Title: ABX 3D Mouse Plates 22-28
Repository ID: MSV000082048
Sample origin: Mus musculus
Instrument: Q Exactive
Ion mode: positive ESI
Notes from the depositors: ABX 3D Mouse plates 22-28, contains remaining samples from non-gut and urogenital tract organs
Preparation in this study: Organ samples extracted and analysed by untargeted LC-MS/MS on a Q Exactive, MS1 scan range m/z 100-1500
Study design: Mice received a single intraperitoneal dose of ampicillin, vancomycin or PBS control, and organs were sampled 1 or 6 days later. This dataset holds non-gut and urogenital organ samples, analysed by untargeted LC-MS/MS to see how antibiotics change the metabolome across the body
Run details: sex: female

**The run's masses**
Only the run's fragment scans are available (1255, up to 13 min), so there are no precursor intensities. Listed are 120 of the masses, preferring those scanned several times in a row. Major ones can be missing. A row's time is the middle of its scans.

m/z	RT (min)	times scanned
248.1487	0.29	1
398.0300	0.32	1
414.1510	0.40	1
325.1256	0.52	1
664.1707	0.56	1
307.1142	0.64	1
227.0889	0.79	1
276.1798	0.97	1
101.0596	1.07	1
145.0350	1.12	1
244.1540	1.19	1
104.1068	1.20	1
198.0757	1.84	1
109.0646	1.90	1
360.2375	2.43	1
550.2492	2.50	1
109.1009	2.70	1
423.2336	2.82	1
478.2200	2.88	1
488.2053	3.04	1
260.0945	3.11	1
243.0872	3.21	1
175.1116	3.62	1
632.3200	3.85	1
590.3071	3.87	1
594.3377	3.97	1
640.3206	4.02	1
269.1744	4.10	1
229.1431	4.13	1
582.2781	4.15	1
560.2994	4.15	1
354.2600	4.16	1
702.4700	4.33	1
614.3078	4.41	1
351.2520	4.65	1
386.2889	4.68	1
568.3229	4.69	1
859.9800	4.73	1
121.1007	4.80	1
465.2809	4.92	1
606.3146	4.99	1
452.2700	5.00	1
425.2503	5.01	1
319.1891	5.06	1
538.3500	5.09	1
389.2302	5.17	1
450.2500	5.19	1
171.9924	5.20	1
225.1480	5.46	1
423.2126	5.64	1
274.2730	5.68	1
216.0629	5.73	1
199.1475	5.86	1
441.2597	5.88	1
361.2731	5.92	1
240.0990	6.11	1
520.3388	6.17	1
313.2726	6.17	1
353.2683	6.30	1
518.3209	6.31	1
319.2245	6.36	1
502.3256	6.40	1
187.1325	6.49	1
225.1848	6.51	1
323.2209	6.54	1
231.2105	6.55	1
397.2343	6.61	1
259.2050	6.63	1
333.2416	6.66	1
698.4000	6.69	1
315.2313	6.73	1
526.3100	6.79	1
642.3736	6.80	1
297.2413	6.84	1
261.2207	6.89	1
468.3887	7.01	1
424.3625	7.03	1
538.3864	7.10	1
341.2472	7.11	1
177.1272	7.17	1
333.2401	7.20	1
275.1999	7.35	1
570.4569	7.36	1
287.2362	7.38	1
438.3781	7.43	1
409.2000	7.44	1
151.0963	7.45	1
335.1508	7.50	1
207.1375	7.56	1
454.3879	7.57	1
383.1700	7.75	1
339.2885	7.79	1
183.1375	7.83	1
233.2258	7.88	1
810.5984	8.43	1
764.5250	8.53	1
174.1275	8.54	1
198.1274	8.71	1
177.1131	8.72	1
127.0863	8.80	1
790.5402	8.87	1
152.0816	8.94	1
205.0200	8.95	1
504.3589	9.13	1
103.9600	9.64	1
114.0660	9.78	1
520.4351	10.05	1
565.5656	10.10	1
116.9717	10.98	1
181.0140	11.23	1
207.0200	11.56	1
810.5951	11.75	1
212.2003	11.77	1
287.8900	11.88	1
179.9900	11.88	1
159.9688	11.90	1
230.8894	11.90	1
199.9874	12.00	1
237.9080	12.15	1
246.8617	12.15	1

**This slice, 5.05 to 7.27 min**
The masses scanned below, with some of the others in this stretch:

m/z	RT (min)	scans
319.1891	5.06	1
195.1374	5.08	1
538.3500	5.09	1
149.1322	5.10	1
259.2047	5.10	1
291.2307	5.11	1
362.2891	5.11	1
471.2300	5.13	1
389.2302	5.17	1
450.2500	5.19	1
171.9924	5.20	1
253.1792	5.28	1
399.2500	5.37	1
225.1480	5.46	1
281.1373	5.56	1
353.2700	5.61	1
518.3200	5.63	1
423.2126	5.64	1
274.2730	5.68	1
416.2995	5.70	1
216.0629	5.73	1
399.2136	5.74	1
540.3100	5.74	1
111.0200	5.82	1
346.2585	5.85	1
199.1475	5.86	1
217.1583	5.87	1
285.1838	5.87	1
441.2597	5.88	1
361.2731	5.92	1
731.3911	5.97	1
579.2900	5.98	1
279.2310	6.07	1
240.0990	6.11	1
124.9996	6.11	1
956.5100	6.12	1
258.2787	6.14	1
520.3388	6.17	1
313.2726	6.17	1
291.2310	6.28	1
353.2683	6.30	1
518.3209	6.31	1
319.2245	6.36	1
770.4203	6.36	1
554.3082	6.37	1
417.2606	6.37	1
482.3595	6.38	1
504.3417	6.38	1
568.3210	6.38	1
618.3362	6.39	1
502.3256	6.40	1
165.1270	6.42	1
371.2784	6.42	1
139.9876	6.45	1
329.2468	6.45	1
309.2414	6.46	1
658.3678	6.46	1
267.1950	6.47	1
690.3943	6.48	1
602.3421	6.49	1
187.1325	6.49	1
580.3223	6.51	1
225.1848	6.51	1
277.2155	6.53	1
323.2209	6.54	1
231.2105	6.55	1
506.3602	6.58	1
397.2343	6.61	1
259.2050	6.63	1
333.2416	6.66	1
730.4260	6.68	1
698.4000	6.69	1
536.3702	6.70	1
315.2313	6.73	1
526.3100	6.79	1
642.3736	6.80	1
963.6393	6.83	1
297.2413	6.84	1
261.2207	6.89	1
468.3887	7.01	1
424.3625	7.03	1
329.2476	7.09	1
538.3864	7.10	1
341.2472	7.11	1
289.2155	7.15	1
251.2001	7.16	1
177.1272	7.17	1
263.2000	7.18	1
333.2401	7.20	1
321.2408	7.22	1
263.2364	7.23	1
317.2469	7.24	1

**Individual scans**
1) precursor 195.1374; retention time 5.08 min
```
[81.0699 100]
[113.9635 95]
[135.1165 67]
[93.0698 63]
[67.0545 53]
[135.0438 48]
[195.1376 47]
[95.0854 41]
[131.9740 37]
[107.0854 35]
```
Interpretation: C12H19O2+; most likely C12H18O2 as [M+H]+. No structure assigned.
Fragment ions: 67.0545 C5H7+ (loss of C7H12O2) | 81.0699 C6H9+ (loss of C6H10O2) | 93.0698 C7H9+ (loss of C5H10O2) | 95.0854 C7H11+ (loss of C5H8O2) | 107.0854 C8H11+ (loss of C4H8O2) | 135.1165 C10H15+ (loss of C2H4O2) | 195.1376 C12H19O2+ (precursor)

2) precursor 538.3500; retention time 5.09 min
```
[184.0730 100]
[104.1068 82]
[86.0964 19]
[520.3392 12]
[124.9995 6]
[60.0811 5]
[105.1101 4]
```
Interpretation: Lipid LPC 18:1;O (C26H52NO8P, [M+H]+); chains and positions are not fixed.
Fragment ions: 60.0811 C3H10N+ | 86.0964 C5H12N+ | 104.1068 C5H14NO+ | 124.9995 C2H6O4P+ | 184.0730 C5H15NO4P+ | 520.3392 C26H51NO7P+ (loss of H2O)

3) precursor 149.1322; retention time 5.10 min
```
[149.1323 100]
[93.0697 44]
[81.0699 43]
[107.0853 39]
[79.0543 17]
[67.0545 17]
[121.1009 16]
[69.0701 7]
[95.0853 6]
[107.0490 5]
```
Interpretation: Ion formula C11H17+; adduct and structure open.
Fragment ions: 67.0545 C5H7+ (loss of C6H10) | 69.0701 C5H9+ (loss of C6H8) | 79.0543 C6H7+ (loss of C5H10) | 81.0699 C6H9+ (loss of C5H8) | 93.0697 C7H9+ (loss of C4H8) | 95.0853 C7H11+ (loss of C4H6) | 107.0853 C8H11+ (loss of C3H6) | 121.1009 C9H13+ (loss of C2H4) | 149.1323 C11H17+ (precursor)

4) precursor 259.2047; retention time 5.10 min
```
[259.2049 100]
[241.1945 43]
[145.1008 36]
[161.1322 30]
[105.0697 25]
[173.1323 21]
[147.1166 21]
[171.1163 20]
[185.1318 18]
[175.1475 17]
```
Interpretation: Ion formula C18H27O+; adduct and structure open.
Fragment ions: 105.0697 C8H9+ (loss of C10H18O) | 145.1008 C11H13+ (loss of C7H14O) | 147.1166 C11H15+ (loss of C7H12O) | 161.1322 C12H17+ (loss of C6H10O) | 171.1163 C13H15+ (loss of C5H12O) | 173.1323 C13H17+ (loss of C5H10O) | 175.1475 C13H19+ (loss of C5H8O) | 185.1318 C14H17+ (loss of C4H10O) | 241.1945 C18H25+ (loss of H2O) | 259.2049 C18H27O+ (precursor)

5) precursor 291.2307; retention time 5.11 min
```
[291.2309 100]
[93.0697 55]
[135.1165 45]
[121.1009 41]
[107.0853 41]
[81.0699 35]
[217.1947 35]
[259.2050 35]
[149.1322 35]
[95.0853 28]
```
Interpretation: Ion formula C19H31O2+; adduct and structure open.
Fragment ions: 81.0699 C6H9+ | 93.0697 C7H9+ (loss of C12H22O2) | 95.0853 C7H11+ (loss of C12H20O2) | 107.0853 C8H11+ (loss of C11H20O2) | 121.1009 C9H13+ (loss of C10H18O2) | 135.1165 C10H15+ (loss of C9H16O2) | 149.1322 C11H17+ (loss of C8H14O2) | 217.1947 C16H25+ (loss of C3H6O2) | 259.2050 C18H27O+ (loss of CH4O) | 291.2309 C19H31O2+ (precursor)

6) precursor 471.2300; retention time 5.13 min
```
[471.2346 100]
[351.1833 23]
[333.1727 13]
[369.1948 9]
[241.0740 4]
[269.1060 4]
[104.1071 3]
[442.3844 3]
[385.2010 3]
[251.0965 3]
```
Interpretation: By mass alone: 104.1071 C5H14NO+. No confident formula. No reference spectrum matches.

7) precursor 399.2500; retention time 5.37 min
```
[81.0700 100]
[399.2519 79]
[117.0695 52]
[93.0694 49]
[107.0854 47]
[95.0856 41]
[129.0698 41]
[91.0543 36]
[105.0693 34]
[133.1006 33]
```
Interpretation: Formula candidates: C18H40O7P+ 0.57; C17H39N2O6S+ 0.11; C23H36NaO4+ 0.11. If right, neutral C18H39O7P, [M+H]+. Assuming C18H40O7P+: assigned ions: 133.1006 C10H13+, 129.0698 C10H9+, 117.0695 C9H9+, 107.0854 C8H11+, 105.0693 C8H9+, 95.0856 C7H11+, 93.0694 C7H9+, 91.0543 C7H7+, 81.0700 C6H9+. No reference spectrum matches.

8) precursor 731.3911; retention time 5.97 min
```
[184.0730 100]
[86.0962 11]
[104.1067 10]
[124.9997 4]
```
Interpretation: By mass alone: 104.1067 C5H14NO+, 86.0962 C5H12N+. No confident formula. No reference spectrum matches.

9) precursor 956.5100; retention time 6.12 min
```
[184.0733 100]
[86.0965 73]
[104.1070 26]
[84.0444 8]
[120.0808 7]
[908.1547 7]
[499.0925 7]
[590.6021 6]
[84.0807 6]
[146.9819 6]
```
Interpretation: By mass alone: 120.0808 C8H10N+, 104.1070 C5H14NO+, 86.0965 C5H12N+, 84.0807 C5H10N+, 84.0444 C4H6NO+. No confident formula. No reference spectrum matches.

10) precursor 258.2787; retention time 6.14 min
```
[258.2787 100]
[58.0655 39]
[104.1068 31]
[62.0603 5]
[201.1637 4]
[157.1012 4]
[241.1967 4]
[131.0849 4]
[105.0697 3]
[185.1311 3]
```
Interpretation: Ion formula probably C16H36NO+.
Chance of each structure for C16H36NO [M]+: 3-hydroxypropyl-dimethyl-undecylazanium, CCCCCCCCCCC[N+](C)(C)CCCO (25%) | none of these (75%)
Fragment ions: 58.0655 C3H8N+ | 62.0603 C2H8NO+ (loss of C14H28) | 104.1068 C5H14NO+ (loss of C11H22) | 258.2787 C16H36NO+ (precursor)

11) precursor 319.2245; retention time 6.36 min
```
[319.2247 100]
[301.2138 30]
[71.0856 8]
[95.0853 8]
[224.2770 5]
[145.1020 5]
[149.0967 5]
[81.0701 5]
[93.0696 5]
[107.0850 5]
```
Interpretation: C18H32NaO3+; most likely C18H32O3 as [M+Na]+. No structure assigned. This scan alone may not settle the call.
Fragment ions: 71.0856 C5H11+ | 81.0701 C6H9+ | 93.0696 C7H9+ | 95.0853 C7H11+ | 107.0850 C8H11+ | 145.1020 C11H13+ | 149.0967 C10H13O+ | 301.2138 C18H30NaO2+ (loss of H2O) | 319.2247 C18H32NaO3+ (precursor)

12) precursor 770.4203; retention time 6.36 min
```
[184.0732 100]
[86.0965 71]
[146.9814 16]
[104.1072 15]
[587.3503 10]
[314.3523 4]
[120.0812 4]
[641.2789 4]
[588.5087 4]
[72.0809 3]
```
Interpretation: By mass alone: 104.1072 C5H14NO+, 86.0965 C5H12N+. No confident formula. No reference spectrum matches.

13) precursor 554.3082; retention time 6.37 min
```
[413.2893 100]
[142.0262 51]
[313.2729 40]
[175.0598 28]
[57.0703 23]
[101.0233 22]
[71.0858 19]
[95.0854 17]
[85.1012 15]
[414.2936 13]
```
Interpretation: Likely the lipid PE 20:1;O2 (C25H48NO10P, [M+H]+).
Fragment ions: 57.0703 C4H9+ | 71.0858 C5H11+ | 85.1012 C6H13+ | 95.0854 C7H11+ | 101.0233 C4H5O3+ | 142.0262 C2H9NO4P+ | 175.0598 C7H11O5+ | 313.2729 C19H37O3+ | 413.2893 C23H41O6+ (loss of C2H8NO4P)

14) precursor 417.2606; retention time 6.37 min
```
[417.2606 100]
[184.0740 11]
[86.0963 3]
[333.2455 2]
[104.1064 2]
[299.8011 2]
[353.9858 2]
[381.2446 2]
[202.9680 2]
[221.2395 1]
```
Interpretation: By mass alone: 104.1064 C5H14NO+, 86.0963 C5H12N+. No confident formula. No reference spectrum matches.

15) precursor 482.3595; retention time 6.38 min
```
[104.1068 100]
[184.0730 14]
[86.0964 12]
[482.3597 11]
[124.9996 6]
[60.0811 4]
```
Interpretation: LPC O-16:0, C24H52NO6P, [M+H]+ (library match).
Fragment ions: 60.0811 C3H10N+ | 86.0964 C5H12N+ | 104.1068 C5H14NO+ | 124.9996 C2H6O4P+ | 184.0730 C5H15NO4P+ | 482.3597 C24H53NO6P+ (precursor)

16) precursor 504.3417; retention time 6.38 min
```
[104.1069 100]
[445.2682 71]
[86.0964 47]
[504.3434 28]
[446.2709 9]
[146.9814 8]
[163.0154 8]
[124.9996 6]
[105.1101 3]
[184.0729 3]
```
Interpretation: Elutes with scan 15, and the two masses fit one molecule, C24H52NO6P, as [M+H]+ there and [M+Na]+ here. A weak lead: LPC O-16:0, C24H52NO6P, [M+Na]+.
Fragment ions: 86.0964 C5H12N+ | 104.1069 C5H14NO+ | 146.9814 C2H5NaO4P+ | 445.2682 C21H43NaO6P+ (loss of C3H9N) | 504.3434 C24H52NNaO6P+ (precursor)

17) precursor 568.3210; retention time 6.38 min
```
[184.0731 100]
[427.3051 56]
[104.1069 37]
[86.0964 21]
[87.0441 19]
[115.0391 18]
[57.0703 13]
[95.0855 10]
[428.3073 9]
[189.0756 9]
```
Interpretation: Ion formula probably C26H51NO10P+. This scan alone may not settle the call.
Fragment ions: 57.0703 C4H9+ | 86.0964 C5H12N+ | 87.0441 C4H7O2+ | 95.0855 C7H11+ | 104.1069 C5H14NO+ | 115.0391 C5H7O3+ | 184.0731 C5H15NO4P+ | 189.0756 C8H13O5+ | 427.3051 C24H43O6+ (loss of C2H8NO4P)

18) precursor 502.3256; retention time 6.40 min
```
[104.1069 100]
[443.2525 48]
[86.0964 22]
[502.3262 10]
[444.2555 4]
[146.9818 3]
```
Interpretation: C24H50NNaO6P+; most likely C24H50NO6P as [M+Na]+. No structure assigned.
Fragment ions: 86.0964 C5H12N+ | 104.1069 C5H14NO+ | 443.2525 C21H41NaO6P+ (loss of C3H9N) | 502.3262 C24H50NNaO6P+ (precursor)

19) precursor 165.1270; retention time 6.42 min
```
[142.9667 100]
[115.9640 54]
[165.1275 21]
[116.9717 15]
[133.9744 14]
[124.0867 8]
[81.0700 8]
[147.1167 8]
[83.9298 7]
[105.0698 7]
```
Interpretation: Ion formula probably C11H17O+. Much of the strong signal is not assigned to this ion.

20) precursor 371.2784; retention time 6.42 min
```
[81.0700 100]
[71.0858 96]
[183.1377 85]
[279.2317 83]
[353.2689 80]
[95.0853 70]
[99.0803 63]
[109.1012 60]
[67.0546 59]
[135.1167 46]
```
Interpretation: A weak lead: MG 18:2;O, C21H38O5, [M+H]+.
Fragment ions: 67.0546 C5H7+ | 71.0858 C5H11+ | 81.0700 C6H9+ | 95.0853 C7H11+ | 99.0803 C6H11O+ | 109.1012 C8H13+ | 135.1167 C10H15+ | 183.1377 C11H19O2+ (loss of C10H20O3) | 279.2317 C18H31O2+ (loss of C3H8O3) | 353.2689 C21H37O4+ (loss of H2O)

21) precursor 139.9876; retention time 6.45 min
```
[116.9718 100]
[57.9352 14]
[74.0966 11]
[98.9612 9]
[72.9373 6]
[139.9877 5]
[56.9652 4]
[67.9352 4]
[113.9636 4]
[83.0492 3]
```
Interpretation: Reads as inorganic or metal-containing ion.

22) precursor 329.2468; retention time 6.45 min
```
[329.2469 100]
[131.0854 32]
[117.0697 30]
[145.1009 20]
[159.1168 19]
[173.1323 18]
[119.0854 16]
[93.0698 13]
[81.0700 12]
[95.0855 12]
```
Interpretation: Likely the lipid FA 22:5;O (C22H34O3, [M+H-H2O]+).
Fragment ions: 81.0700 C6H9+ | 93.0698 C7H9+ | 95.0855 C7H11+ | 117.0697 C9H9+ | 119.0854 C9H11+ | 131.0854 C10H11+ (loss of C12H22O2) | 145.1009 C11H13+ (loss of C11H20O2) | 159.1168 C12H15+ (loss of C10H18O2) | 173.1323 C13H17+ (loss of C9H16O2) | 329.2469 C22H33O2+ (precursor)

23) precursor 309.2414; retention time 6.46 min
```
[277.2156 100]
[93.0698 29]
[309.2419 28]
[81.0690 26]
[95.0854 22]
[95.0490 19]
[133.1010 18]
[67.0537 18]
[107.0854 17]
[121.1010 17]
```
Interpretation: Likely the lipid FA 18:3;O methyl ester (C19H32O3, [M+H]+).
Fragment ions: 67.0537 C5H7+ | 81.0690 C6H9+ | 93.0698 C7H9+ | 95.0490 C6H7O+ | 95.0854 C7H11+ | 107.0854 C8H11+ | 121.1010 C9H13+ (loss of C10H20O3) | 133.1010 C10H13+ (loss of C9H20O3) | 277.2156 C18H29O2+ (loss of CH4O) | 309.2419 C19H33O3+ (precursor)

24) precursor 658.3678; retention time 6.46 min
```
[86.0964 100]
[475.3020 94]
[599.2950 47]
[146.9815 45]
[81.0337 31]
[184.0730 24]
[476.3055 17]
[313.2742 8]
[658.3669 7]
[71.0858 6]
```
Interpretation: Ion formula probably C31H58NNaO10P+.
Fragment ions: 71.0858 C5H11+ | 81.0337 C5H5O+ | 86.0964 C5H12N+ | 146.9815 C2H5NaO4P+ | 313.2742 C19H37O3+ | 599.2950 C28H49NaO10P+ (loss of C3H9N) | 658.3669 C31H58NNaO10P+ (precursor)

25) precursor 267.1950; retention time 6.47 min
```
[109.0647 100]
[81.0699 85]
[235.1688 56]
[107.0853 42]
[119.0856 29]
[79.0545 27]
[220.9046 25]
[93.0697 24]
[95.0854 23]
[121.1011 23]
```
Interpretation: A weak lead: FA 15:3;O methyl ester, C16H26O3, [M+H]+.
Fragment ions: 79.0545 C6H7+ (loss of C10H20O3) | 81.0699 C6H9+ (loss of C10H18O3) | 93.0697 C7H9+ (loss of C9H18O3) | 95.0854 C7H11+ (loss of C9H16O3) | 107.0853 C8H11+ (loss of C8H16O3) | 109.0647 C7H9O+ (loss of C9H18O2) | 119.0856 C9H11+ (loss of C7H16O3) | 121.1011 C9H13+ (loss of C7H14O3) | 235.1688 C15H23O2+ (loss of CH4O)

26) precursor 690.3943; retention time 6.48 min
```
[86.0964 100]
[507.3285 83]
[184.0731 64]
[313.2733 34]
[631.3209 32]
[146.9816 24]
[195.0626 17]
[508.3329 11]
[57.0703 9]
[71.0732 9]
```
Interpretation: A weak lead: PC 24:1;O3, C32H62NO11P, [M+Na]+.
Fragment ions: 57.0703 C4H9+ | 86.0964 C5H12N+ | 146.9816 C2H5NaO4P+ | 195.0626 C8H12NaO4+ | 313.2733 C19H37O3+ | 507.3285 C27H48NaO7+ (loss of C5H14NO4P) | 631.3209 C29H53NaO11P+ (loss of C3H9N)

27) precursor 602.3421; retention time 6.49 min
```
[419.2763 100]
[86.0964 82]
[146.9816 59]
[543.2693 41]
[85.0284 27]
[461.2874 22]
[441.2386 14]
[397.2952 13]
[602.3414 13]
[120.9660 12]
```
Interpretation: A weak lead: PC 20:1;O, C28H54NO9P, [M+Na]+.
Fragment ions: 85.0284 C4H5O2+ | 86.0964 C5H12N+ | 146.9816 C2H5NaO4P+ | 397.2952 C23H41O5+ | 419.2763 C23H40NaO5+ (loss of C5H14NO4P) | 441.2386 C21H39NaO6P+ (loss of C7H15NO3) | 543.2693 C25H45NaO9P+ (loss of C3H9N) | 602.3414 C28H54NNaO9P+ (precursor)

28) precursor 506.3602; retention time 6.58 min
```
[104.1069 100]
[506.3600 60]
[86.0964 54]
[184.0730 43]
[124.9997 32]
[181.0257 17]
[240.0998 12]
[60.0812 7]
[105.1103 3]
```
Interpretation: A weak lead: LPC O-18:2, C26H52NO6P, [M+H]+.
Fragment ions: 60.0812 C3H10N+ | 86.0964 C5H12N+ | 104.1069 C5H14NO+ | 124.9997 C2H6O4P+ | 181.0257 C5H10O5P+ | 184.0730 C5H15NO4P+ | 240.0998 C8H19NO5P+ | 506.3600 C26H53NO6P+ (precursor)

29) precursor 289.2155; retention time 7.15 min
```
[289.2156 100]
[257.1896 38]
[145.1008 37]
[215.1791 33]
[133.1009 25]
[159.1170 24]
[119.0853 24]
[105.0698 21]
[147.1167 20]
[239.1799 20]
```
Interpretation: Ion formula C19H29O2+; adduct and structure open.
Fragment ions: 105.0698 C8H9+ (loss of C11H20O2) | 119.0853 C9H11+ (loss of C10H18O2) | 133.1009 C10H13+ (loss of C9H16O2) | 145.1008 C11H13+ (loss of C8H16O2) | 147.1167 C11H15+ (loss of C8H14O2) | 159.1170 C12H15+ (loss of C7H14O2) | 215.1791 C16H23+ (loss of C3H6O2) | 239.1799 C18H23+ | 257.1896 C18H25O+ (loss of CH4O) | 289.2156 C19H29O2+ (precursor)

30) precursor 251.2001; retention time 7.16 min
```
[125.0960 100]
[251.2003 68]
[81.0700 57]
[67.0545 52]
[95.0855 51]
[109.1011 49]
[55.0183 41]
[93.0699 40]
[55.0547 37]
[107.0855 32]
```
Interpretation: Ion formula C16H27O2+; adduct and structure open.
Fragment ions: 55.0183 C3H3O+ (loss of C13H24O) | 55.0547 C4H7+ (loss of C12H20O2) | 67.0545 C5H7+ (loss of C11H20O2) | 81.0700 C6H9+ (loss of C10H18O2) | 93.0699 C7H9+ (loss of C9H18O2) | 95.0855 C7H11+ (loss of C9H16O2) | 107.0855 C8H11+ (loss of C8H16O2) | 109.1011 C8H13+ (loss of C8H14O2) | 125.0960 C8H13O+ (loss of C8H14O) | 251.2003 C16H27O2+ (precursor)

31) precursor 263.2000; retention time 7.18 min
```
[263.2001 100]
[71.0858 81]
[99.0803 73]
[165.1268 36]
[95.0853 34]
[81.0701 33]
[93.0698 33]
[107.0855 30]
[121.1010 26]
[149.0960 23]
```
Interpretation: Ion formula C17H27O2+; adduct and structure open.
Fragment ions: 71.0858 C5H11+ (loss of C12H16O2) | 81.0701 C6H9+ (loss of C11H18O2) | 93.0698 C7H9+ (loss of C10H18O2) | 95.0853 C7H11+ (loss of C10H16O2) | 99.0803 C6H11O+ (loss of C11H16O) | 107.0855 C8H11+ (loss of C9H16O2) | 121.1010 C9H13+ (loss of C8H14O2) | 149.0960 C10H13O+ (loss of C7H14O) | 165.1268 C11H17O+ (loss of C6H10O) | 263.2001 C17H27O2+ (precursor)

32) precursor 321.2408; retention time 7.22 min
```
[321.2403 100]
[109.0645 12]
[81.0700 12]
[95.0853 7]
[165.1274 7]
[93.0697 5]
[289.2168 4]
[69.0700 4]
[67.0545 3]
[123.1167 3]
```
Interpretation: Ion formula C20H33O3+; adduct and structure open.
Fragment ions: 67.0545 C5H7+ | 69.0700 C5H9+ | 81.0700 C6H9+ | 93.0697 C7H9+ | 95.0853 C7H11+ | 109.0645 C7H9O+ | 123.1167 C9H15+ (loss of C11H18O3) | 165.1274 C11H17O+ (loss of C9H16O2) | 289.2168 C19H29O2+ (loss of CH4O) | 321.2403 C20H33O3+ (precursor)

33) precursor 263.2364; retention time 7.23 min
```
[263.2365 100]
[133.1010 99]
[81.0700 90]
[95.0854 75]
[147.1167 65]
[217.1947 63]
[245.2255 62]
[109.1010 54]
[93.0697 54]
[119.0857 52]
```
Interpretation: Ion formula C18H31O+; adduct and structure open.
Fragment ions: 81.0700 C6H9+ (loss of C12H22O) | 93.0697 C7H9+ (loss of C11H22O) | 95.0854 C7H11+ (loss of C11H20O) | 109.1010 C8H13+ (loss of C10H18O) | 119.0857 C9H11+ (loss of C9H20O) | 133.1010 C10H13+ (loss of C8H18O) | 147.1167 C11H15+ (loss of C7H16O) | 217.1947 C16H25+ (loss of C2H6O) | 245.2255 C18H29+ (loss of H2O) | 263.2365 C18H31O+ (precursor)

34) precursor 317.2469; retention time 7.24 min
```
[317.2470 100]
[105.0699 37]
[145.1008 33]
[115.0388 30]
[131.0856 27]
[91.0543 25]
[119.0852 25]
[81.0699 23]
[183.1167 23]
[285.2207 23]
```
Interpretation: Ion formula C21H33O2+; adduct and structure open.
Fragment ions: 81.0699 C6H9+ | 91.0543 C7H7+ | 105.0699 C8H9+ | 119.0852 C9H11+ (loss of C12H22O2) | 131.0856 C10H11+ (loss of C11H22O2) | 145.1008 C11H13+ (loss of C10H20O2) | 285.2207 C20H29O+ (loss of CH4O) | 317.2470 C21H33O2+ (precursor)

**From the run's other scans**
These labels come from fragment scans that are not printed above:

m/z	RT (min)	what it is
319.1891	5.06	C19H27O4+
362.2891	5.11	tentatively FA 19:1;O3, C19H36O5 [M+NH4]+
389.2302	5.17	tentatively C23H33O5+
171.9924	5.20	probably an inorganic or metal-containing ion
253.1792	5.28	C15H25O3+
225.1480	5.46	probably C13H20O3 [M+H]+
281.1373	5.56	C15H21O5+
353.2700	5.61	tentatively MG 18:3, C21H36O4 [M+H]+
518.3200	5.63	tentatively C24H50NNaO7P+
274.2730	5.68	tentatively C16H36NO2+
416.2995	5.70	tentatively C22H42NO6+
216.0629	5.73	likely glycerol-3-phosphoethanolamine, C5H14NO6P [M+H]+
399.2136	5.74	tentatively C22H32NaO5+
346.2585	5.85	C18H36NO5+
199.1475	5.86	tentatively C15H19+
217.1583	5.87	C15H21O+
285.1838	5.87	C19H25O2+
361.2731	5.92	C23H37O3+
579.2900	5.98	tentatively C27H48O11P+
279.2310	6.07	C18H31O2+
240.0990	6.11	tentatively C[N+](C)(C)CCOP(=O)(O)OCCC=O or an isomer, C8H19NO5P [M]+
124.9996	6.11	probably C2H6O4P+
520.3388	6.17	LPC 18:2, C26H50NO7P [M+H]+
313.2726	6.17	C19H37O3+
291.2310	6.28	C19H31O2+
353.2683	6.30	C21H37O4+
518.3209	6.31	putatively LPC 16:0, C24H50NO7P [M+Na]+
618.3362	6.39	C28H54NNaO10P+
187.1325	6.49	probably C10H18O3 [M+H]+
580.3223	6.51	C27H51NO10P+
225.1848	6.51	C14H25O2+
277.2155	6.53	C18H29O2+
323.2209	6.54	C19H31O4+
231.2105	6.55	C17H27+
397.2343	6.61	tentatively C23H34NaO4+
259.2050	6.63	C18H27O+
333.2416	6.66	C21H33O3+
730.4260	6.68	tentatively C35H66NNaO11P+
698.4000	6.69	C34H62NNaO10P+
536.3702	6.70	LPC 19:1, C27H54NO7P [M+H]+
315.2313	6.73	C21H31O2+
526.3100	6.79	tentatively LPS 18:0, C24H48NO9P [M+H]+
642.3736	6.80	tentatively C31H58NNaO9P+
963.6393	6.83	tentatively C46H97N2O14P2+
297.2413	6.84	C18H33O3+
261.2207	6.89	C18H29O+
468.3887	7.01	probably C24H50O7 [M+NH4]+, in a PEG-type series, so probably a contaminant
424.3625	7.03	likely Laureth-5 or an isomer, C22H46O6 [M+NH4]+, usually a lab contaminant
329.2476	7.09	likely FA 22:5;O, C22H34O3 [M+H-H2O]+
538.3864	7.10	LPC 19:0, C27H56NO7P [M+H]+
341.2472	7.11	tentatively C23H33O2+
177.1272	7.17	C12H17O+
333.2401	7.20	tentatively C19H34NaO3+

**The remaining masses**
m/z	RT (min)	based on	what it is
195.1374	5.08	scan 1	probably C12H18O2 [M+H]+
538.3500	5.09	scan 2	LPC 18:1;O, C26H52NO8P [M+H]+
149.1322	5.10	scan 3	C11H17+
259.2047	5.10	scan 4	C18H27O+
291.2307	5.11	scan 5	C19H31O2+
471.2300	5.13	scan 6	not assigned
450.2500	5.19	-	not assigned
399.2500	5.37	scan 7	not assigned
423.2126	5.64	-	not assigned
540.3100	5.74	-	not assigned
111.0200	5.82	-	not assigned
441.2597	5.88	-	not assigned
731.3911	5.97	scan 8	not assigned
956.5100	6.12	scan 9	not assigned
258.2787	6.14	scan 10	tentatively C16H36NO+
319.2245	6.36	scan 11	probably C18H32O3 [M+Na]+
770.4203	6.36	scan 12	not assigned
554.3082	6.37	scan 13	likely PE 20:1;O2, C25H48NO10P [M+H]+
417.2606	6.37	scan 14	not assigned
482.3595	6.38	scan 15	putatively LPC O-16:0, C24H52NO6P [M+H]+
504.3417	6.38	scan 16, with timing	probably [M+Na]+ of the molecule that gives 482.3595 (putatively LPC O-16:0)
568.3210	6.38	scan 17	tentatively C26H51NO10P+
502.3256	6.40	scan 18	probably C24H50NO6P [M+Na]+
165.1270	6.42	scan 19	tentatively C11H17O+ (the spectrum may be mixed)
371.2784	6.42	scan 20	tentatively MG 18:2;O, C21H38O5 [M+H]+
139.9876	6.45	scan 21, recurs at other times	probably an inorganic or metal-containing ion (perhaps background, or a peak's tail)
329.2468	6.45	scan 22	likely FA 22:5;O, C22H34O3 [M+H-H2O]+
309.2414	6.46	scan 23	likely FA 18:3;O methyl ester, C19H32O3 [M+H]+
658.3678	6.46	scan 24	tentatively C31H58NNaO10P+
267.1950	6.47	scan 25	tentatively FA 15:3;O methyl ester, C16H26O3 [M+H]+
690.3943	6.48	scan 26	tentatively PC 24:1;O3, C32H62NO11P [M+Na]+
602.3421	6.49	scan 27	tentatively PC 20:1;O, C28H54NO9P [M+Na]+
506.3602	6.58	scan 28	tentatively LPC O-18:2, C26H52NO6P [M+H]+
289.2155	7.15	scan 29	C19H29O2+
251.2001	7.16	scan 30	C16H27O2+
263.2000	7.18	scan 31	C17H27O2+
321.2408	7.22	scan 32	C20H33O3+
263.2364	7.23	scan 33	C18H31O+
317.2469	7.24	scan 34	C21H33O2+

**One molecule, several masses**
- At 6.38 min, 2 masses probably come from one molecule, putatively LPC O-16:0 (C24H52NO6P): 482.3595 [M+H]+ and 504.3417 [M+Na]+.